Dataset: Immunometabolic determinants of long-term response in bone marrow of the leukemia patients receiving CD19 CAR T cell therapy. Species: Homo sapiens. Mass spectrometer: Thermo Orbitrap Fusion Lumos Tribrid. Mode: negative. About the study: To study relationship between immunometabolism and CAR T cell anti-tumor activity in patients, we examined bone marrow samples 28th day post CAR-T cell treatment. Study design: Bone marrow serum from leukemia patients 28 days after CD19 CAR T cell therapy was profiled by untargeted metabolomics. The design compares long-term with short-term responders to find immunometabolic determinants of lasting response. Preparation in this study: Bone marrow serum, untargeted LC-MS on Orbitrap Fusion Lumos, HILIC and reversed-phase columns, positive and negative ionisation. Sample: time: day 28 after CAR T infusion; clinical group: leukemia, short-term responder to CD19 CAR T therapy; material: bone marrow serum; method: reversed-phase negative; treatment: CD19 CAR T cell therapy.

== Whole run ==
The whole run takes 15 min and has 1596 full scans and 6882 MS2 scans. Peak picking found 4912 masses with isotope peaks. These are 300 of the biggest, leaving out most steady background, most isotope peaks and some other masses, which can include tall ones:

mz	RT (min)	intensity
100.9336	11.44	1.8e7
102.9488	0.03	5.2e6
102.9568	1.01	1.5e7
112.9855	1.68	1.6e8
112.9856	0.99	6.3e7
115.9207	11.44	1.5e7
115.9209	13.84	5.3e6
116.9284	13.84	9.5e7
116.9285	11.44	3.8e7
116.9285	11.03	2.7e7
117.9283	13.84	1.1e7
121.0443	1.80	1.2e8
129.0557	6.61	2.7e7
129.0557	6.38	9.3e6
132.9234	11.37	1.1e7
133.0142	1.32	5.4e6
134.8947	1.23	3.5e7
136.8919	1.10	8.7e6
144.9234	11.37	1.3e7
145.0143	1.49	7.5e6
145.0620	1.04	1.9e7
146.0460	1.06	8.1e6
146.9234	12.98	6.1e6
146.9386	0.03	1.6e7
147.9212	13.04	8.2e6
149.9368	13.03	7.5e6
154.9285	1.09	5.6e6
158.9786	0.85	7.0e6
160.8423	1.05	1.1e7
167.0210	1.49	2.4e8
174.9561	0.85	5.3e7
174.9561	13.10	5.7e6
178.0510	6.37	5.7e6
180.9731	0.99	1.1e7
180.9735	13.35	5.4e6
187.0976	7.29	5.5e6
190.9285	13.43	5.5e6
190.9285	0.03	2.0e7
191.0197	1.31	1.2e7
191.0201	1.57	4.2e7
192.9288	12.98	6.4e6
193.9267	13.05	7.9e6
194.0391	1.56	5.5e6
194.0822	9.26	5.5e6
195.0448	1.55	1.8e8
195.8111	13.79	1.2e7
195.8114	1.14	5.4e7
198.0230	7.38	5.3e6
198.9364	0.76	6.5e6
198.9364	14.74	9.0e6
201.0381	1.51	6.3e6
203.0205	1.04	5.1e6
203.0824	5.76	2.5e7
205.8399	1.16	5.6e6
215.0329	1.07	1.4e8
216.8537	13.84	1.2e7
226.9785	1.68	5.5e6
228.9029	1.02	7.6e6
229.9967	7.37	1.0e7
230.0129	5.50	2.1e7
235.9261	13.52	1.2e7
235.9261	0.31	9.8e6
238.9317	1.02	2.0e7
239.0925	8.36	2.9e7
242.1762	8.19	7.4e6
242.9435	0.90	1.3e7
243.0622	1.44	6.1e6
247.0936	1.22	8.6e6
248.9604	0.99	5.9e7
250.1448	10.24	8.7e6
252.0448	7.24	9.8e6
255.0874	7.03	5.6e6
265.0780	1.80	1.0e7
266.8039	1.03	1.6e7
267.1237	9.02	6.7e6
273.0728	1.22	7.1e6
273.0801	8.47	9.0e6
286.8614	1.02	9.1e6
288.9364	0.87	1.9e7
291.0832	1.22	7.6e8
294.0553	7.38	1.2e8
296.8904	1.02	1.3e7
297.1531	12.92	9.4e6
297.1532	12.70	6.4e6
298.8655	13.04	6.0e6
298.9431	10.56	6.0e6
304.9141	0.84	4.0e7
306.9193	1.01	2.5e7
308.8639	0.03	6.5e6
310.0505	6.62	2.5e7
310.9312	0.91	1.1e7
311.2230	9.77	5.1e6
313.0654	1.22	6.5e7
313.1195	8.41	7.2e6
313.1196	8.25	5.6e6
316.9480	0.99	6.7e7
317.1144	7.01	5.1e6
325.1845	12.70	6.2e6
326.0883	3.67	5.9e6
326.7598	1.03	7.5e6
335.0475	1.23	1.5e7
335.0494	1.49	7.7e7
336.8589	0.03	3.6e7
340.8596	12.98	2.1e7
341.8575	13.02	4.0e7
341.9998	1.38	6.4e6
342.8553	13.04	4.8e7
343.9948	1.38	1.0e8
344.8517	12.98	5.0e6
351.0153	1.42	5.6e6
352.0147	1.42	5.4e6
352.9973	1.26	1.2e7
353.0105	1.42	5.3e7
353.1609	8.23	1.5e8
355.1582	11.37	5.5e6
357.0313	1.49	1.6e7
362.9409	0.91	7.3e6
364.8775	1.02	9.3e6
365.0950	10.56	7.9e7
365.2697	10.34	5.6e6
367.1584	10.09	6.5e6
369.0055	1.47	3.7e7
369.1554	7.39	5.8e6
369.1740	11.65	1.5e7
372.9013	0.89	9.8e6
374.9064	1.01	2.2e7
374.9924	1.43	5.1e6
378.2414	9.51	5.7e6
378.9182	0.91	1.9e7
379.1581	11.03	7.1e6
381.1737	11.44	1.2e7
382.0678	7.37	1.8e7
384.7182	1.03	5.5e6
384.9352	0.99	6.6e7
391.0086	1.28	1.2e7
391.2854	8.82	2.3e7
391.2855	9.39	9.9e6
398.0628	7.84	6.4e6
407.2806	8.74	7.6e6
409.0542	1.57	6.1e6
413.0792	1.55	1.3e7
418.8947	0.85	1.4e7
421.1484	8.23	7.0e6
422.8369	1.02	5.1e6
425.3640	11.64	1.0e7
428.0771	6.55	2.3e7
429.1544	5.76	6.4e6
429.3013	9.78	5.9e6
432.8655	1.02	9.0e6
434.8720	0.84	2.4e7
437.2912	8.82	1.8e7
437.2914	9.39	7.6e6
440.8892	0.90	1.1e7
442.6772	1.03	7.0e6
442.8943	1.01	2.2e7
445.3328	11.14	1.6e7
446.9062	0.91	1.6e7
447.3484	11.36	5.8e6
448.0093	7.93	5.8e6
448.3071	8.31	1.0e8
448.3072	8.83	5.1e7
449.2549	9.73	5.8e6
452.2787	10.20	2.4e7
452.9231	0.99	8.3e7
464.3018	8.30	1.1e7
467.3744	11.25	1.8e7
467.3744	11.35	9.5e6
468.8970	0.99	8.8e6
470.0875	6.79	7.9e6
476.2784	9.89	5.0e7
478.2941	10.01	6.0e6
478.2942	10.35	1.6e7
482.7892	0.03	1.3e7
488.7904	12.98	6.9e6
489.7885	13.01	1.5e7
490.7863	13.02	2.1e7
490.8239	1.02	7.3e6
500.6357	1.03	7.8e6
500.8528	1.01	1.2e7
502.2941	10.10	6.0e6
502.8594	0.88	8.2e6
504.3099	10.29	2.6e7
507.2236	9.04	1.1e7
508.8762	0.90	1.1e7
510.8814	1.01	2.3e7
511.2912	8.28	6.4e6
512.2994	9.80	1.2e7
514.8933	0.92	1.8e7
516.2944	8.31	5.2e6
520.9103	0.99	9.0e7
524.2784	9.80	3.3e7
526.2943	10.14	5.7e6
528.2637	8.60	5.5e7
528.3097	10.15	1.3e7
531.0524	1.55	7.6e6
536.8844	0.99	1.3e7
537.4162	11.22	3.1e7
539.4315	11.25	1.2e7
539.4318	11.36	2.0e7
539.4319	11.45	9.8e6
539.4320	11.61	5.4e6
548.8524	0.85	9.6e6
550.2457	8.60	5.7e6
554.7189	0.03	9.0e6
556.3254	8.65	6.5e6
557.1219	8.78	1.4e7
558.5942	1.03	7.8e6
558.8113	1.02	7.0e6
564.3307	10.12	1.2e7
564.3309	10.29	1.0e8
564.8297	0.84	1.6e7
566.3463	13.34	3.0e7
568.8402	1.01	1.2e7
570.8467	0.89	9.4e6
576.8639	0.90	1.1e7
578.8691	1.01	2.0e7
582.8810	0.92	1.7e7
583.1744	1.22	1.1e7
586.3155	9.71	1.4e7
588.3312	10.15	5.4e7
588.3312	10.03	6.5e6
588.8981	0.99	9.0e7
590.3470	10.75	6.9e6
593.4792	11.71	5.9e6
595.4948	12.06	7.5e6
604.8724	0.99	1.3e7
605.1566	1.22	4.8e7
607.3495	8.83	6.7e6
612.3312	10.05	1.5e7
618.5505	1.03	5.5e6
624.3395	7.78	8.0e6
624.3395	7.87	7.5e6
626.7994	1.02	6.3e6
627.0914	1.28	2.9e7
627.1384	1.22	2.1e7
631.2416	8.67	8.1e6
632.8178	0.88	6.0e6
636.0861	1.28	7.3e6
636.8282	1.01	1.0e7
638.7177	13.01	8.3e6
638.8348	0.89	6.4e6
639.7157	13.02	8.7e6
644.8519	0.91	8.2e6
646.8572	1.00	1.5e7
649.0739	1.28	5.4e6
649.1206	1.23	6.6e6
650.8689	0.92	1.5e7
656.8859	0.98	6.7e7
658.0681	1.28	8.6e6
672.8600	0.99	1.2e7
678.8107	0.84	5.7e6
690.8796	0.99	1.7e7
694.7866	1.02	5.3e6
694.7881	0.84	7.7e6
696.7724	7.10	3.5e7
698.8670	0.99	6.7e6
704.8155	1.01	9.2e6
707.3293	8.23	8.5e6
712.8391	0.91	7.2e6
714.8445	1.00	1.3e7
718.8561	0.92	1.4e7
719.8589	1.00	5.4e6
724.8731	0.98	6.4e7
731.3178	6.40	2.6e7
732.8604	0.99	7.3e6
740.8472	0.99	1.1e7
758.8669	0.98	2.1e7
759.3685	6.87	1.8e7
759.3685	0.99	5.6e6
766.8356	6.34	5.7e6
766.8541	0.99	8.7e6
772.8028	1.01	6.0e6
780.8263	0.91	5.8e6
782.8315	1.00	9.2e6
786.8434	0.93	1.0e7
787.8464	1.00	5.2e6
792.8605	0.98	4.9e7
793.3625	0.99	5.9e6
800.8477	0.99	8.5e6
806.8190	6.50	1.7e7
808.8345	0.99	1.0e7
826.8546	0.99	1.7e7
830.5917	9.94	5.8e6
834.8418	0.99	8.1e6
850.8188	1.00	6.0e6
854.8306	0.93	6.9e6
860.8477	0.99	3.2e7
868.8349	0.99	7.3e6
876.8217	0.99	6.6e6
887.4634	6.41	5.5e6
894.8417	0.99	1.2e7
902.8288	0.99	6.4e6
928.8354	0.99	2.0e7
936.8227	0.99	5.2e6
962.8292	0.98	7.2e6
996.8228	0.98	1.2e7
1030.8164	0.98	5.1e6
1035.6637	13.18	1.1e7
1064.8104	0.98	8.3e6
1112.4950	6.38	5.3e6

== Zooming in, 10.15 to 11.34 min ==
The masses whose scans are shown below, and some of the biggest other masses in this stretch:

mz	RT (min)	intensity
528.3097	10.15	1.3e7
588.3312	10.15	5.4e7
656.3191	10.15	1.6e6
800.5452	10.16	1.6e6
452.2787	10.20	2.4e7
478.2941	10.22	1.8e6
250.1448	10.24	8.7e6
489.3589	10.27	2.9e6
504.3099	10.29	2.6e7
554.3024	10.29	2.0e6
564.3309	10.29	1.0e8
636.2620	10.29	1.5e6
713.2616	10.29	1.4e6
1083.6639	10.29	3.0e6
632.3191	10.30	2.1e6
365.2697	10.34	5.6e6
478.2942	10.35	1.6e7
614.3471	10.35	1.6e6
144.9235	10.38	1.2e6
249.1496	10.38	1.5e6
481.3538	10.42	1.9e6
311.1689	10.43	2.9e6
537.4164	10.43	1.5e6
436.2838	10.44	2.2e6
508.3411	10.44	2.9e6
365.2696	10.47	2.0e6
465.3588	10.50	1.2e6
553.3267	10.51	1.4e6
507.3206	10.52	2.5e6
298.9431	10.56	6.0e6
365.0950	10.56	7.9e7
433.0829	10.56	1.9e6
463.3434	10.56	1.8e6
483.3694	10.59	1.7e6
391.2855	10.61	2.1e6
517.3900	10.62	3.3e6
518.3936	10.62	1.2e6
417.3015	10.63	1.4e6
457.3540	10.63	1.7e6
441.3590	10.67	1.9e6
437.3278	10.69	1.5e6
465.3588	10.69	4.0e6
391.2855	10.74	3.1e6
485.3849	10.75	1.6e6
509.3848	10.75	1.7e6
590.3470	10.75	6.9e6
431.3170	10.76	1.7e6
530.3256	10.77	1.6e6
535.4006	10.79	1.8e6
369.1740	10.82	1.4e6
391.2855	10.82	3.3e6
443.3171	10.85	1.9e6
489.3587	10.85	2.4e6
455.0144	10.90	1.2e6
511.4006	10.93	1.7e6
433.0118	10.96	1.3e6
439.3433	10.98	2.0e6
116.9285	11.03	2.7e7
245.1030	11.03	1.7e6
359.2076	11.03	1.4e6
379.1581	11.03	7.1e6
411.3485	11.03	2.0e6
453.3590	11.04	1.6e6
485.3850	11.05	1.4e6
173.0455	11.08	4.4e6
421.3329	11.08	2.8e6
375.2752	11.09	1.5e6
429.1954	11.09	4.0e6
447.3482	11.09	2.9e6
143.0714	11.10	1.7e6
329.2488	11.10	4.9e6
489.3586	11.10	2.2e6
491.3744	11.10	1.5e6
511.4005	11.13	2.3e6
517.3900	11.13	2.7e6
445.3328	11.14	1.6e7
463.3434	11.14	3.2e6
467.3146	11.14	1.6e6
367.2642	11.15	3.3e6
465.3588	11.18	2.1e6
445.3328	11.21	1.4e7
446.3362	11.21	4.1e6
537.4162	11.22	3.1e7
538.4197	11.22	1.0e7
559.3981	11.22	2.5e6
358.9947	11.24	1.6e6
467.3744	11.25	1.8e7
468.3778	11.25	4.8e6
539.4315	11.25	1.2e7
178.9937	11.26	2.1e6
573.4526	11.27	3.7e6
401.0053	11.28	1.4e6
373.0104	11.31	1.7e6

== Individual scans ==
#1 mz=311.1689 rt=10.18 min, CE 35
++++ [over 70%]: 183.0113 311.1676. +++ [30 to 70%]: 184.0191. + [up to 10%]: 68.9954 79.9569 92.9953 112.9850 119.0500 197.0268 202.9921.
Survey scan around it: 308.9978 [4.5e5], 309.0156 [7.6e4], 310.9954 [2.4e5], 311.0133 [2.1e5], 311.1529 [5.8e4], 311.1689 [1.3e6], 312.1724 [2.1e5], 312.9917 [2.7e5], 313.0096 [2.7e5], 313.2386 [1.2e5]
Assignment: C17H27O3S-; most likely C17H28O3S as [M-H]-. No structure assigned. Class: Benzene and substituted derivatives.
Assigned peaks:
  183.0113 = C8H7O3S-
  184.0191 = C8H8O3S-•
  311.1676 = C17H27O3S- precursor
Possible structures for C17H28O3S [M-H]- (probability):
  19% 4-undecan-2-ylbenzenesulfonic acid, CCCCCCCCCC(C)c1ccc(S(=O)(=O)O)cc1
  81% something else

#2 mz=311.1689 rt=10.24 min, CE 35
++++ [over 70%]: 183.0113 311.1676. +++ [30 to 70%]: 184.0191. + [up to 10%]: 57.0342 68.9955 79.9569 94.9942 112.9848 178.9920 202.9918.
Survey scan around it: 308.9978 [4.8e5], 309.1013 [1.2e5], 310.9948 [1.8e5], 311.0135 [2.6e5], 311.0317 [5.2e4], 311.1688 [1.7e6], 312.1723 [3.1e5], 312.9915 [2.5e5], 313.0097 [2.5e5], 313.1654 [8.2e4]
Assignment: C17H27O3S-; most likely C17H28O3S as [M-H]-. No structure assigned. Class: Benzene and substituted derivatives.
Assigned peaks:
  183.0113 = C8H7O3S-
  184.0191 = C8H8O3S-•
  311.1676 = C17H27O3S- precursor
Possible structures for C17H28O3S [M-H]- (probability):
  19% 4-undecan-2-ylbenzenesulfonic acid, CCCCCCCCCC(C)c1ccc(S(=O)(=O)O)cc1
  81% something else

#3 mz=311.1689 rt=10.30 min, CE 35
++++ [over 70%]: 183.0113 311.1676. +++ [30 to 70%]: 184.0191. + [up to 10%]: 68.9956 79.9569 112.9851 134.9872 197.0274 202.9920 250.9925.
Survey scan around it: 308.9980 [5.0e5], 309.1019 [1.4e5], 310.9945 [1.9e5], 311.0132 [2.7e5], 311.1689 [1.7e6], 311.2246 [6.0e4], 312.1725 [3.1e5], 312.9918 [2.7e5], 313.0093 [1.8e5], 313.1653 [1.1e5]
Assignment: C17H27O3S-; most likely C17H28O3S as [M-H]-. No structure assigned. Class: Benzene and substituted derivatives.
Assigned peaks:
  183.0113 = C8H7O3S-
  184.0191 = C8H8O3S-•
  311.1676 = C17H27O3S- precursor
Possible structures for C17H28O3S [M-H]- (probability):
  19% 4-undecan-2-ylbenzenesulfonic acid, CCCCCCCCCC(C)c1ccc(S(=O)(=O)O)cc1
  81% something else

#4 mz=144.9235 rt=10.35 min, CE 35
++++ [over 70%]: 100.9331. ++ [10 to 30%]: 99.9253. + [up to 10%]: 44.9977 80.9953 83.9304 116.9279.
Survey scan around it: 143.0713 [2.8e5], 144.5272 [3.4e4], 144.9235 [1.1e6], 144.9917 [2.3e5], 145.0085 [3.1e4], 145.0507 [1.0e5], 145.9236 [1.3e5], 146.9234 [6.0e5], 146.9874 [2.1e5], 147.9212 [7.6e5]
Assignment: Likely inorganic or metal-containing ion.

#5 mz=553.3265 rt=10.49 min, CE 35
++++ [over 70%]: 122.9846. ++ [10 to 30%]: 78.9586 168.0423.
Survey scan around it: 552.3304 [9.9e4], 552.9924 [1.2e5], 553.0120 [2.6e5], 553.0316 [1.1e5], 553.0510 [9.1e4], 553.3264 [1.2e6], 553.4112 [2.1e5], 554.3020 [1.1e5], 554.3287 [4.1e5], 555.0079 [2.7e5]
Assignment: Ion formula probably C25H50N2O9P-. Another ion of the same compound would help confirm this.
Assigned peaks:
  78.9586 = O3P-
  122.9846 = C2H4O4P-
  168.0423 = C4H11NO4P-

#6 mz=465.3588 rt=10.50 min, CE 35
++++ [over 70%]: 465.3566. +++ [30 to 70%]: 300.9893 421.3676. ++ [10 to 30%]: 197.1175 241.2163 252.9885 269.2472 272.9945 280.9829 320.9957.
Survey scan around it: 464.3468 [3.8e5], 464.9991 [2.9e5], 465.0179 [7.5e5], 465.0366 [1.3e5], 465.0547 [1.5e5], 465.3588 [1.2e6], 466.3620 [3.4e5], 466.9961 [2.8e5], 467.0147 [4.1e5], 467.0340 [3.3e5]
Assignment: C28H49O5-; most likely C28H50O5 as [M-H]-. No structure assigned. The spectrum may be mixed.

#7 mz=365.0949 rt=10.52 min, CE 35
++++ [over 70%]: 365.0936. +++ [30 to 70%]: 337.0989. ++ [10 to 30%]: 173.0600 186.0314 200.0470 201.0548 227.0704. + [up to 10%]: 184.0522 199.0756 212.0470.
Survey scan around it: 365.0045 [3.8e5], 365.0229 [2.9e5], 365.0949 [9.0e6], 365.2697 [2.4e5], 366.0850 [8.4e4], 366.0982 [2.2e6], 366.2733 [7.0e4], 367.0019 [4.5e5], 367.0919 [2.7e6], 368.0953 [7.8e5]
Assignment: Level 2: Atovaquone | C22H19ClO3 | [M-H]- | O=C1C(=O)c2ccccc2C(O)=C1C1CCC(c2ccc(Cl)cc2)CC1. Class: Benzenoids > Naphthalenes.
Assigned peaks:
  173.0600 = C11H9O2-
  184.0522 = C12H8O2-•
  186.0314 = C11H6O3-•
  199.0756 = C13H11O2-
  200.0470 = C12H8O3-•
  201.0548 = C12H9O3-
  212.0470 = C13H8O3-•
  227.0704 = C14H11O3-
  337.0989 = C21H18ClO2- (CO lost)
  365.0936 = C22H18ClO3- precursor

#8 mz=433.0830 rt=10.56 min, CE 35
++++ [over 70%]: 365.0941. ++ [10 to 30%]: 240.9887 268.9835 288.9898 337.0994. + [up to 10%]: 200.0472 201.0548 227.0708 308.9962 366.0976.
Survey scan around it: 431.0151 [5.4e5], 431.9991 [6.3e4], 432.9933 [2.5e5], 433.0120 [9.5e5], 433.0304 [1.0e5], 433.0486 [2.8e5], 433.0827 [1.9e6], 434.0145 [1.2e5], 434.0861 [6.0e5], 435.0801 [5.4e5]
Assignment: Appears at about the same time as scan 7, and the two masses fit one molecule, C22H19ClO3, as [M-H]- there and [M-H+HCOONa]- here. [M-H+HCOONa]- of C22H19ClO3, probably Atovaquone, O=C1C(=O)c2ccccc2C(O)=C1C1CCC(c2ccc(Cl)cc2)CC1. Class: Naphthalenes. Another ion of the same compound would help confirm this.
Assigned peaks:
  201.0548 = C12H9O3-
  227.0708 = C14H11O3-
  240.9887 = C10H6ClO5-
  365.0941 = C22H18ClO3- (CHNaO2 lost)

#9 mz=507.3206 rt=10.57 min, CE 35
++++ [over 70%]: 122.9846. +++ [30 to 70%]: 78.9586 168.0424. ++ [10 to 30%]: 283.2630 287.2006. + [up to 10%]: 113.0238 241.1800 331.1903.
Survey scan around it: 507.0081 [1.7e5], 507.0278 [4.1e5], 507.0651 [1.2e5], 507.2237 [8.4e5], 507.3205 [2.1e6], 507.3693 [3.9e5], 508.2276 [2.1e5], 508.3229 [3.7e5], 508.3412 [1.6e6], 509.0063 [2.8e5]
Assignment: Tentatively CCCCCCCCCCCCCCCC(=O)NC(COP(=O)([O-])OCC[N+](C)(C)C)C(=O)O or a related isomer (C24H49N2O7P, [M-H]-). The spectrum may be mixed.
Assigned peaks:
  78.9586 = O3P-
  122.9846 = C2H4O4P-
  168.0424 = C4H11NO4P-
  283.2630 = C18H35O2-
Possible structures for C24H49N2O7P [M-H]- (probability):
  47% CCCCCCCCCCCCCCCC(=O)NC(COP(=O)([O-])OCC[N+](C)(C)C)C(=O)O
  53% something else

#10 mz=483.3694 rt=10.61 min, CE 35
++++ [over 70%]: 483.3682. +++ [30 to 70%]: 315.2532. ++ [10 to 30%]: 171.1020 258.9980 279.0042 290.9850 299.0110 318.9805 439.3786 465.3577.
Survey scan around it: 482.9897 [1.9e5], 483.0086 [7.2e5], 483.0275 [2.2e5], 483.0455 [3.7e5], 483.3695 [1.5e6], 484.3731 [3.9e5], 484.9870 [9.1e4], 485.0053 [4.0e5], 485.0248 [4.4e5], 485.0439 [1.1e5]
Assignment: C28H51O6-; most likely C28H52O6 as [M-H]-. No structure assigned. The spectrum may be mixed.

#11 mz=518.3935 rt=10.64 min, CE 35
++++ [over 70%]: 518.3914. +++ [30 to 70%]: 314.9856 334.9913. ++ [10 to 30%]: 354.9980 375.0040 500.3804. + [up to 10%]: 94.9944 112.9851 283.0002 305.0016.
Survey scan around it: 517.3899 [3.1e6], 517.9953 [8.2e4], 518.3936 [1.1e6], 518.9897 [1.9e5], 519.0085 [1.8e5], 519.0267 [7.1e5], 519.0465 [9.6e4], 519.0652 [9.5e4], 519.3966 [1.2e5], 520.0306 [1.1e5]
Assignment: Composition C32H53O5-; not identified further. What was isolated is the M+1 isotope of that ion. The spectrum may be mixed.

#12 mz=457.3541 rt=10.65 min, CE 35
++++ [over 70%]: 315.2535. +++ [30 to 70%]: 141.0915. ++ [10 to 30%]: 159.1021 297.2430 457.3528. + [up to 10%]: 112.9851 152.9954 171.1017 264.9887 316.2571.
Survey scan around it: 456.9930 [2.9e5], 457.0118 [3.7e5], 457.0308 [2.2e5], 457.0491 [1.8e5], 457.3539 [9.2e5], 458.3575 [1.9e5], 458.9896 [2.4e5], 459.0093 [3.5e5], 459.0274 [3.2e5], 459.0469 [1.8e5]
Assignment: Ion formula probably C26H49O6-. The spectrum may be mixed.

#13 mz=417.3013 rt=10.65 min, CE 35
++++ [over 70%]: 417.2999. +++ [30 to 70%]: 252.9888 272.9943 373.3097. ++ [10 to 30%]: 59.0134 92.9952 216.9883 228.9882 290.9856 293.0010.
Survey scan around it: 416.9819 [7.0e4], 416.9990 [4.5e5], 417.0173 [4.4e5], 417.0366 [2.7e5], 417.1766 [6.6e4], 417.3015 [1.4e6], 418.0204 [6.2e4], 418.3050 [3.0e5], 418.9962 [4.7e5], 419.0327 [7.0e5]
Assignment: Neutral losses: CO2 to 373.3097. No confident formula. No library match.

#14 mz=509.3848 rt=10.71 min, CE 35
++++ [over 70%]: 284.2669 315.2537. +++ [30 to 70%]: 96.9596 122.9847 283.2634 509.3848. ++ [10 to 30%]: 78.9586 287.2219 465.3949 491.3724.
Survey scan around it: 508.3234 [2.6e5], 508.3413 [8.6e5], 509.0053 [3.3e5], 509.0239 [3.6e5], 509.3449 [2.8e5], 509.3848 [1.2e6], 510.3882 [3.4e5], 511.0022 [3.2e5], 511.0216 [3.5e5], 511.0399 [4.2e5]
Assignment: No confident formula. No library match. The spectrum may be mixed.

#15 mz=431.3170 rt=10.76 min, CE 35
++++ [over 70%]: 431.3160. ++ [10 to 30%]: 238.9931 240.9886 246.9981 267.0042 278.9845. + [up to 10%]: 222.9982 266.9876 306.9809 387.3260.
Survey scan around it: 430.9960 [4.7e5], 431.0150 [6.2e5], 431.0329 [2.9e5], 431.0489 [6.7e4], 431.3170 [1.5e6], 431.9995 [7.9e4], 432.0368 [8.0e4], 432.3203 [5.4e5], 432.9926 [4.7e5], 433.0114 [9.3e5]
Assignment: Ion formula probably C27H43O4-. The call may need more than this one scan. The spectrum may be mixed.

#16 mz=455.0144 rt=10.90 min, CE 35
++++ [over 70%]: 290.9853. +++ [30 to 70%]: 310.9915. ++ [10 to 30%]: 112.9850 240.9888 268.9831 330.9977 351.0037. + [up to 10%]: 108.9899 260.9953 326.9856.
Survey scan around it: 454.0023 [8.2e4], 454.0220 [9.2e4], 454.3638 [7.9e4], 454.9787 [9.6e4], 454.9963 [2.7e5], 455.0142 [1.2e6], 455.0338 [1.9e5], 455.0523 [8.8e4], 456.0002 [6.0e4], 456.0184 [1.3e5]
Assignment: No confident formula. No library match.

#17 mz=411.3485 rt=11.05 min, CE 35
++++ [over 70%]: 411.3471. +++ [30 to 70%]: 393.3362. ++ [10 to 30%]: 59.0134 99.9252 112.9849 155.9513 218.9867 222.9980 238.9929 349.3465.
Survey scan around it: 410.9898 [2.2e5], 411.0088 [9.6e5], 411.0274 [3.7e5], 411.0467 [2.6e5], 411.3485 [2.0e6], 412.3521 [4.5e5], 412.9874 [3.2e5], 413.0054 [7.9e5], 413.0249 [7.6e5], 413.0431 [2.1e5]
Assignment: C25H47O4-; most likely C25H48O4 as [M-H]-. No structure assigned. The spectrum may be mixed.

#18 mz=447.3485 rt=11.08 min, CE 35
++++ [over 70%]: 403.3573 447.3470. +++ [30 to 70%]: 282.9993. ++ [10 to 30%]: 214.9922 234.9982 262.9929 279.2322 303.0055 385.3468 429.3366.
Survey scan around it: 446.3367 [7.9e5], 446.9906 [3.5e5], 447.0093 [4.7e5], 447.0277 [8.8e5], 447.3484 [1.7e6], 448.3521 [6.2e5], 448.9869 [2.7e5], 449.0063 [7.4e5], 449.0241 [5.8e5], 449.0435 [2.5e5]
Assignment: Tentatively the lipid FA 28:4;O2 (C28H48O4, [M-H]-). The spectrum may be mixed.

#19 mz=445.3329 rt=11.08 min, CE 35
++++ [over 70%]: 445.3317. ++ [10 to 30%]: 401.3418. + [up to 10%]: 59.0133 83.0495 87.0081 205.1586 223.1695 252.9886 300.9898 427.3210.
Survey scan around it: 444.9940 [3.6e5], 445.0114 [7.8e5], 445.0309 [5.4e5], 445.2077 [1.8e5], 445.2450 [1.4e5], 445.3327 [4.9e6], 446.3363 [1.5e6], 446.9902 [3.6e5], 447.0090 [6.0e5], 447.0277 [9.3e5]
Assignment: Ion formula probably C28H45O4-.

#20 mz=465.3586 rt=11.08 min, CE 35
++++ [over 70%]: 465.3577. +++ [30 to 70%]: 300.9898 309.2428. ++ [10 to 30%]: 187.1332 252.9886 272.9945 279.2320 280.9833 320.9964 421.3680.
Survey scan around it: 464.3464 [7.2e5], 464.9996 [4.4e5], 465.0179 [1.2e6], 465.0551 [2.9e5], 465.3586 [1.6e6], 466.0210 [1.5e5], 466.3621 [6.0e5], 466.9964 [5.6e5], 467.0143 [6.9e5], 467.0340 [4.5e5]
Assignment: C28H49O5-; most likely C28H50O5 as [M-H]-. No structure assigned. The spectrum may be mixed.

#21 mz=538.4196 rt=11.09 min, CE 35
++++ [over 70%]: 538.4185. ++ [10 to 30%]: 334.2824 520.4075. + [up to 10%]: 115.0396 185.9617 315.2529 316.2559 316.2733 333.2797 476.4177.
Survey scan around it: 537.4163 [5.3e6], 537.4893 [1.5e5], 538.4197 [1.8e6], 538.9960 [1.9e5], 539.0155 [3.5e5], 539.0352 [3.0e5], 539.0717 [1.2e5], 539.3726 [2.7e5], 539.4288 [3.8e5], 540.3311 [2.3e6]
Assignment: Composition C32H57O6-; not identified further. What was isolated is the M+1 isotope of that ion.

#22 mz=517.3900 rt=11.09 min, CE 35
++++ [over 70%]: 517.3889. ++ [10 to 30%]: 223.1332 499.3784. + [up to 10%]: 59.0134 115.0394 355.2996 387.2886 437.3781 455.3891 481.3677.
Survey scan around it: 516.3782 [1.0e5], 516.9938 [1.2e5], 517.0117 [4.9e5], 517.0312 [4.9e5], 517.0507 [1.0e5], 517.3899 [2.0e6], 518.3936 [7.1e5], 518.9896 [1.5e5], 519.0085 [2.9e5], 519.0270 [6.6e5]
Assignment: C32H53O5-; most likely C32H54O5 as [M-H]-. No structure assigned.

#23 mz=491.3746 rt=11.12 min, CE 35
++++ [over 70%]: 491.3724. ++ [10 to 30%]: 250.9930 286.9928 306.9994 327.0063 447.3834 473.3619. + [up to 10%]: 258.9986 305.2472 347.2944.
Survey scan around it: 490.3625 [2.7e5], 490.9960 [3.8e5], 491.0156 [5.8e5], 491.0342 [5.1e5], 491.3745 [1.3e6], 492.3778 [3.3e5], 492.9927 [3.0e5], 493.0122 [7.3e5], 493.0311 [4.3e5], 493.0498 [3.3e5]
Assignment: Ion formula probably C30H51O5-. The spectrum may be mixed.

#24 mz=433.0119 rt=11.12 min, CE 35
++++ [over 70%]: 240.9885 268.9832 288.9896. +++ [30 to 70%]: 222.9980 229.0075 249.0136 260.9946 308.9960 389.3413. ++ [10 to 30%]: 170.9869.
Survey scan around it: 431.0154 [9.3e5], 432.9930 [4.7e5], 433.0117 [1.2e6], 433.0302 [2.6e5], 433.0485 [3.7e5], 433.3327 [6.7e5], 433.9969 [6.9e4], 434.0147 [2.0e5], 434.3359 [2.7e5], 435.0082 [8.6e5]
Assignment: Likely metal adduct ion. The spectrum may be mixed.

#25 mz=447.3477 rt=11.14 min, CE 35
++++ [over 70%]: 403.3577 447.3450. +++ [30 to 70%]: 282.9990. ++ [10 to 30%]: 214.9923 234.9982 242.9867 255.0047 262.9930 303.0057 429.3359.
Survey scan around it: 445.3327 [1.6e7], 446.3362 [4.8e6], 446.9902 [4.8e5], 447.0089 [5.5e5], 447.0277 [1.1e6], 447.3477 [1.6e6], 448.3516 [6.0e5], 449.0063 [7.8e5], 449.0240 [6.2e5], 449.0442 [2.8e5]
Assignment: Composition C28H47O4-; not identified further. The spectrum may be mixed.

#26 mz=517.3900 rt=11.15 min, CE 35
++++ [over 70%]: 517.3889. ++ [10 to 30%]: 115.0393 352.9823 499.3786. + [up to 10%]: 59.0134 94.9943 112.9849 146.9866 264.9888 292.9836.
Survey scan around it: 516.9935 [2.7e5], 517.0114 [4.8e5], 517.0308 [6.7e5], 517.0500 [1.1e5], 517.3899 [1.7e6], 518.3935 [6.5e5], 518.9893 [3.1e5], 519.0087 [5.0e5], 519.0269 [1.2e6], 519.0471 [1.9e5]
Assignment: Ion formula probably C32H53O5-.

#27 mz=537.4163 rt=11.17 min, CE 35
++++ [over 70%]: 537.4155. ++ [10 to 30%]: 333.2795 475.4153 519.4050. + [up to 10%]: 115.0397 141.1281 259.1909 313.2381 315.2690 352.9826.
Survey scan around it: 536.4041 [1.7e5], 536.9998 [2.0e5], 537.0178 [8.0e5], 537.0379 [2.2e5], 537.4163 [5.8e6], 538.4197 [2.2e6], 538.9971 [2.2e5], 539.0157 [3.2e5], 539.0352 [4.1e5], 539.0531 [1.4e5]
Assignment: C32H57O6-; most likely C32H58O6 as [M-H]-. No structure assigned.

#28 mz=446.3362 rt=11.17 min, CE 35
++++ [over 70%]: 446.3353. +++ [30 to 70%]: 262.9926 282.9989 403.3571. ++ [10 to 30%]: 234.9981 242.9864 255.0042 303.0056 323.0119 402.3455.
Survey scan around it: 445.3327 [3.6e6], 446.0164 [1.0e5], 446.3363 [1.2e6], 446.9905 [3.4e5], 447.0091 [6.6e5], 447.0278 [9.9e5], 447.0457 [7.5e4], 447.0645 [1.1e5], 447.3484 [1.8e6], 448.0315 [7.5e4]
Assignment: Composition C28H45O4-; not identified further. What was isolated is the M+1 isotope of that ion. The spectrum may be mixed.

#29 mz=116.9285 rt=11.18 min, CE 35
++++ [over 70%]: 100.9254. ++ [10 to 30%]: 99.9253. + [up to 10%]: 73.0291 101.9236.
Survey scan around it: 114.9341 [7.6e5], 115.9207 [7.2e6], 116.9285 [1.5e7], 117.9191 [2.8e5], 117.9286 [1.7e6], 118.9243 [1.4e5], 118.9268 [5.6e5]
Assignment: Likely inorganic or metal-containing ion.

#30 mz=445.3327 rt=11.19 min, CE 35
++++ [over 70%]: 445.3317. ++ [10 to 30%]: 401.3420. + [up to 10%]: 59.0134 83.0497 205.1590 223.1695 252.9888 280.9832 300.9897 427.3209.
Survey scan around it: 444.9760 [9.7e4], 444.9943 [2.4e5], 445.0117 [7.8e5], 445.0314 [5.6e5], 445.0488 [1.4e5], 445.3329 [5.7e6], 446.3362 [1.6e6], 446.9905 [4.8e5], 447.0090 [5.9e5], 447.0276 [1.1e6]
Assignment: C28H45O4-; most likely C28H46O4 as [M-H]-. No structure assigned.

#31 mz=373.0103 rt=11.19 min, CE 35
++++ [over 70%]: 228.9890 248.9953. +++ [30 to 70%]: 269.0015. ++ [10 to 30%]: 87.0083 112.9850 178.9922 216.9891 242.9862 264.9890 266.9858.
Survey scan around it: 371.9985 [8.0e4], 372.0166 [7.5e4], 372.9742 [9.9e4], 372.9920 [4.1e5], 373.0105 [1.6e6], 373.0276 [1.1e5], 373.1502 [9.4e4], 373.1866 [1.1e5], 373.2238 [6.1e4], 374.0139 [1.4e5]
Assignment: Ranked ion formulas (unconfirmed): C16H9ClF3O5- 0.19. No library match.

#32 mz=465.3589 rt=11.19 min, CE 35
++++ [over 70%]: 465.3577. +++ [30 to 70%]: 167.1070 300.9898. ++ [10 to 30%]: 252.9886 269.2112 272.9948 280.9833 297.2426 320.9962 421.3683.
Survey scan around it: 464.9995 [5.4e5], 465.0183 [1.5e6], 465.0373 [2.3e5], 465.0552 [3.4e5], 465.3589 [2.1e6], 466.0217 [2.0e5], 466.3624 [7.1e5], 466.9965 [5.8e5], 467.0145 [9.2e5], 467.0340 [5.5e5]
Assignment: C28H49O5-; most likely C28H50O5 as [M-H]-. No structure assigned. The spectrum may be mixed.

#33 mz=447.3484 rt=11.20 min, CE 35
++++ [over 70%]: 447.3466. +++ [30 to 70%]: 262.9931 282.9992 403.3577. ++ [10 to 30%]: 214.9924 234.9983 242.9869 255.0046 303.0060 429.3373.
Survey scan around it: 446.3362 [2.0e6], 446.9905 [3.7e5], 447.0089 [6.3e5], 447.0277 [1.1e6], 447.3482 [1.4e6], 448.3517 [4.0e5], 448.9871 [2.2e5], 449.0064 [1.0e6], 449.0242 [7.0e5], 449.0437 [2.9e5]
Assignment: Composition C28H47O4-; not identified further. Much of the strong signal is not assigned to this ion. The spectrum may be mixed.

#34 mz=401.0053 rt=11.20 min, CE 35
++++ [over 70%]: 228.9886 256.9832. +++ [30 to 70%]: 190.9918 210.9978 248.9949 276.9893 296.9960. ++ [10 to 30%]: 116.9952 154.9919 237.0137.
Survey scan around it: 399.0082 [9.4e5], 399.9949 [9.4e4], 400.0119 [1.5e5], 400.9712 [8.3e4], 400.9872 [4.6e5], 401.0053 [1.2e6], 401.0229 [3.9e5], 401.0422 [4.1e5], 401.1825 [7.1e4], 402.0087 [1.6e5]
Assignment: No confident formula. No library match. The spectrum may be mixed.

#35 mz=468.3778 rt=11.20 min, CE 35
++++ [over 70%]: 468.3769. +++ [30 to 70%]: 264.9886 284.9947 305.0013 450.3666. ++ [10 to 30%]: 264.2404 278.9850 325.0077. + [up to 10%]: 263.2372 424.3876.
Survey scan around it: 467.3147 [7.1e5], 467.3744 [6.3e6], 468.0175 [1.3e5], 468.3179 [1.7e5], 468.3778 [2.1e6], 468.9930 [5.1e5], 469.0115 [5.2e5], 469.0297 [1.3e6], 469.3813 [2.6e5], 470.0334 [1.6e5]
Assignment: Composition C28H51O5-; not identified further. What was isolated is the M+1 isotope of that ion. The spectrum may be mixed.

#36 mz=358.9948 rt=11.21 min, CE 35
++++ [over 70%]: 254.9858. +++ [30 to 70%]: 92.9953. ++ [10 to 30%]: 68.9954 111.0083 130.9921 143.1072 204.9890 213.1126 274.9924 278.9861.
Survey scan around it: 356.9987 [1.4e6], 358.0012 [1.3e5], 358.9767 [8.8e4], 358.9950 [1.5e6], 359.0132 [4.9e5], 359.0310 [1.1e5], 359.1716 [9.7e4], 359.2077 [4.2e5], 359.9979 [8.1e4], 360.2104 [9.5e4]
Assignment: Likely metal adduct ion. This scan alone may not settle the call.

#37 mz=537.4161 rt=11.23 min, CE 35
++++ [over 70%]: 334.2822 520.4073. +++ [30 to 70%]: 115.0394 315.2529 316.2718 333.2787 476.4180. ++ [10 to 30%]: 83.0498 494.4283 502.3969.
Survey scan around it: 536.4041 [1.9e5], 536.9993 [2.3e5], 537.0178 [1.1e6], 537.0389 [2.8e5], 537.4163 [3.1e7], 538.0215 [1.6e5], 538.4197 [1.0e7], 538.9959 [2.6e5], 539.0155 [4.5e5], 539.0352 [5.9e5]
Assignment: Composition C32H57O6-; not identified further. This scan alone may not settle the call. Much of the strong signal is not assigned to this ion.

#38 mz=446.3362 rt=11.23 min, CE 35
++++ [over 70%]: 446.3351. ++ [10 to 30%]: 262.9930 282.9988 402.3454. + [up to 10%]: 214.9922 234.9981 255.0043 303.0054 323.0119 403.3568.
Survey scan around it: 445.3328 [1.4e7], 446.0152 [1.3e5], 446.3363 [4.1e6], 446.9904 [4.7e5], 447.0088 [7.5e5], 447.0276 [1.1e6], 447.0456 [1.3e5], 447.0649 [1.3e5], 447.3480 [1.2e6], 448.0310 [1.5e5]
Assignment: Composition C28H45O4-; not identified further. What was isolated is the M+1 isotope of that ion.

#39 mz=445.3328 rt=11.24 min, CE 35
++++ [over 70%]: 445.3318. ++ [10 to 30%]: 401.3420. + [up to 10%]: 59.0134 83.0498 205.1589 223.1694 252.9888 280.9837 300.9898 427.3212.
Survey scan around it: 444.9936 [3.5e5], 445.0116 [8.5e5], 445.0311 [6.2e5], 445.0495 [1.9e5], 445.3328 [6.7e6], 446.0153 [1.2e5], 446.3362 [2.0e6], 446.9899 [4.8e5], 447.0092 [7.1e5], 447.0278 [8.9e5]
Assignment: C28H45O4-; most likely C28H46O4 as [M-H]-. No structure assigned.

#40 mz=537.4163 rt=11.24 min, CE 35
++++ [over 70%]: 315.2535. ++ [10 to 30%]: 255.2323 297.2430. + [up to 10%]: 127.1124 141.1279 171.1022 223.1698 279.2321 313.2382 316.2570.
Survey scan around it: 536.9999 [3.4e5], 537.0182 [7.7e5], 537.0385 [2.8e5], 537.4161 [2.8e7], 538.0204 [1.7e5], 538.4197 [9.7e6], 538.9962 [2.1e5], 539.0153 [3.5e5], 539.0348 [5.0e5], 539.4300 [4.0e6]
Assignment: Ion formula probably C32H57O6-.

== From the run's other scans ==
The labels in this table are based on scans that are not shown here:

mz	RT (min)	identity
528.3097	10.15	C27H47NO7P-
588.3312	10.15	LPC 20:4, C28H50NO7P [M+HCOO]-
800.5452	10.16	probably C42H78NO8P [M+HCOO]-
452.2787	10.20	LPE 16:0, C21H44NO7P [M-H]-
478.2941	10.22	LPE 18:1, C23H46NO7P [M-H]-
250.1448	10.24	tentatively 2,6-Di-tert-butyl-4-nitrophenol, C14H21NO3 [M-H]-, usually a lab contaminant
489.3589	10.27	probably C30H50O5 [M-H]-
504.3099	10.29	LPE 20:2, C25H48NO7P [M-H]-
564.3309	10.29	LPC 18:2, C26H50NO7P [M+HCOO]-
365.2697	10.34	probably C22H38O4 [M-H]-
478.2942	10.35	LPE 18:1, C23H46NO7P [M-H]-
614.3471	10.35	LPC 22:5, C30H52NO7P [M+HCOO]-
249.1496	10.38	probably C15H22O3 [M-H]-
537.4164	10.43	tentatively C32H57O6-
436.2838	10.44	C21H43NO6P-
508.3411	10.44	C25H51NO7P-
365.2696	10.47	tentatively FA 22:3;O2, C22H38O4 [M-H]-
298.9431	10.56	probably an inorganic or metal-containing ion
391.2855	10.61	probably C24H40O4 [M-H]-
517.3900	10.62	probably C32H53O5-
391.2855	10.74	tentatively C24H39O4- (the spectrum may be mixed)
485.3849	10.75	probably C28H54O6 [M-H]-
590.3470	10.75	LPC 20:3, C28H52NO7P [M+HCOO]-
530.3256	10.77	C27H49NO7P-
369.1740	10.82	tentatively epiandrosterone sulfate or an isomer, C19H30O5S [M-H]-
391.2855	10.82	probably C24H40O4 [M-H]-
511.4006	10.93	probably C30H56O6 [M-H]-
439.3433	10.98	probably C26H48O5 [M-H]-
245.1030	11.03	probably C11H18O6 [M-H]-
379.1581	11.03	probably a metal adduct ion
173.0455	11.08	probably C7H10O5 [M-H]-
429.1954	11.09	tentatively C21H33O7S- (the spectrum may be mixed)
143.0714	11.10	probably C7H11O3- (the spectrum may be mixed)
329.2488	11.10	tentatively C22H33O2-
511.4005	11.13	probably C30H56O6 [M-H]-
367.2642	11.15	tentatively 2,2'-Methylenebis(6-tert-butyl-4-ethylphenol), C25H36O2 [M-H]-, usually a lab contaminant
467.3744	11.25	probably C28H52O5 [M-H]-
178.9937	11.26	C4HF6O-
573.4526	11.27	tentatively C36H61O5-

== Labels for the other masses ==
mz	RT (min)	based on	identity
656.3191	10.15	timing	probably [M+HCOO+HCOONa]- of the molecule that gives 588.3312 (LPC 20:4)
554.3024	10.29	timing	probably [M+Cl]- of the molecule that gives 564.3309 (LPC 18:2)
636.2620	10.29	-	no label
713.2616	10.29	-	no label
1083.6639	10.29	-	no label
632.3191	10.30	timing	probably [M+HCOO+HCOONa]- of the molecule that gives 564.3309 (LPC 18:2)
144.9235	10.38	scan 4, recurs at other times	probably an inorganic or metal-containing ion (perhaps background, or a peak's tail)
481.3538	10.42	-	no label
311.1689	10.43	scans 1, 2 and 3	probably C17H28O3S [M-H]-
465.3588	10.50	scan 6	probably C28H50O5 [M-H]- (the spectrum may be mixed)
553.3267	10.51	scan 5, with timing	probably [M+HCOO]- of the molecule that gives 507.3206 (C24H49N2O7P)
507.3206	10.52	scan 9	tentatively CCCCCCCCCCCCCCCC(=O)NC(COP(=O)([O-])OCC[N+](C)(C)C)C(=O)O or an isomer, C24H49N2O7P [M-H]- (the spectrum may be mixed)
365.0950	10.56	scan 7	putatively Atovaquone, C22H19ClO3 [M-H]-
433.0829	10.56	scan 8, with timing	probably [M-H+HCOONa]- of the molecule that gives 365.0950 (putatively Atovaquone)
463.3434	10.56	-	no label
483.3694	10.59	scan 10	probably C28H52O6 [M-H]- (the spectrum may be mixed)
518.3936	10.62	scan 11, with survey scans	probably an isotope peak of 517.3900
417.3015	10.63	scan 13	no label
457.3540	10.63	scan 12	tentatively C26H49O6- (the spectrum may be mixed)
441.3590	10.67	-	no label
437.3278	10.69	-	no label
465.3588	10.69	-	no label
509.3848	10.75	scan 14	no label
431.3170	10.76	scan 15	tentatively C27H43O4- (the spectrum may be mixed)
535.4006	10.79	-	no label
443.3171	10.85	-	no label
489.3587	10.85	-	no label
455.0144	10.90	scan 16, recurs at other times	no label (perhaps background, or a peak's tail)
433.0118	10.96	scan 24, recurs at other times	probably a metal adduct ion (perhaps background, or a peak's tail)
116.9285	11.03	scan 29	probably an inorganic or metal-containing ion
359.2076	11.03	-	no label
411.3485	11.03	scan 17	probably C25H48O4 [M-H]- (the spectrum may be mixed)
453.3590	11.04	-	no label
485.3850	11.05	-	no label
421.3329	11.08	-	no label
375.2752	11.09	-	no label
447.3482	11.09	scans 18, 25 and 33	tentatively FA 28:4;O2, C28H48O4 [M-H]- (the spectrum may be mixed)
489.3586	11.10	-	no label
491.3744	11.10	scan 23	tentatively C30H51O5- (the spectrum may be mixed)
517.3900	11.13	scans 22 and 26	probably C32H54O5 [M-H]-
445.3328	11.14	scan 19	tentatively C28H45O4-
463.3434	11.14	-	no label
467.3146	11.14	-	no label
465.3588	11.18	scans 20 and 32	probably C28H50O5 [M-H]- (the spectrum may be mixed)
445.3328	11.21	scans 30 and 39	probably C28H46O4 [M-H]-
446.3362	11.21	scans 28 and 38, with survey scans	probably an isotope peak of 445.3328
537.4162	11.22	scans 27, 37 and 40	probably C32H58O6 [M-H]-
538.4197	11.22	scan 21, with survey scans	probably an isotope peak of 537.4162
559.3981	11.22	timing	probably [M+Na-2H]- of the molecule that gives 537.4162 (C32H58O6)
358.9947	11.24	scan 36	probably a metal adduct ion
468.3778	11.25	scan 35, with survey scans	probably an isotope peak of 467.3744
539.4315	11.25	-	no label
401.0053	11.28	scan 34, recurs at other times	no label (perhaps background, or a peak's tail)
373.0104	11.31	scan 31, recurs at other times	no label (perhaps background, or a peak's tail)

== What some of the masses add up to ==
- At 10.15 min, 2 masses probably come from one molecule, LPC 20:4 (C28H50NO7P): 588.3312 [M+HCOO]- and 656.3191 [M+HCOO+HCOONa]-.
- At 10.29 min, 3 masses probably come from one molecule, LPC 18:2 (C26H50NO7P): 564.3309 [M+HCOO]-, 554.3024 [M+Cl]- and 632.3191 [M+HCOO+HCOONa]-.
- At 10.52 min, 2 masses probably come from one molecule, tentatively CCCCCCCCCCCCCCCC(=O)NC(COP(=O)([O-])OCC[N+](C)(C)C)C(=O)O or an isomer (C24H49N2O7P): 507.3206 [M-H]- and 553.3267 [M+HCOO]-.
- At 10.56 min, 2 masses probably come from one molecule, putatively Atovaquone (C22H19ClO3): 365.0950 [M-H]- and 433.0829 [M-H+HCOONa]-.
- At 11.22 min, 2 masses probably come from one molecule, C32H58O6: 537.4162 [M-H]- and 559.3981 [M+Na-2H]-.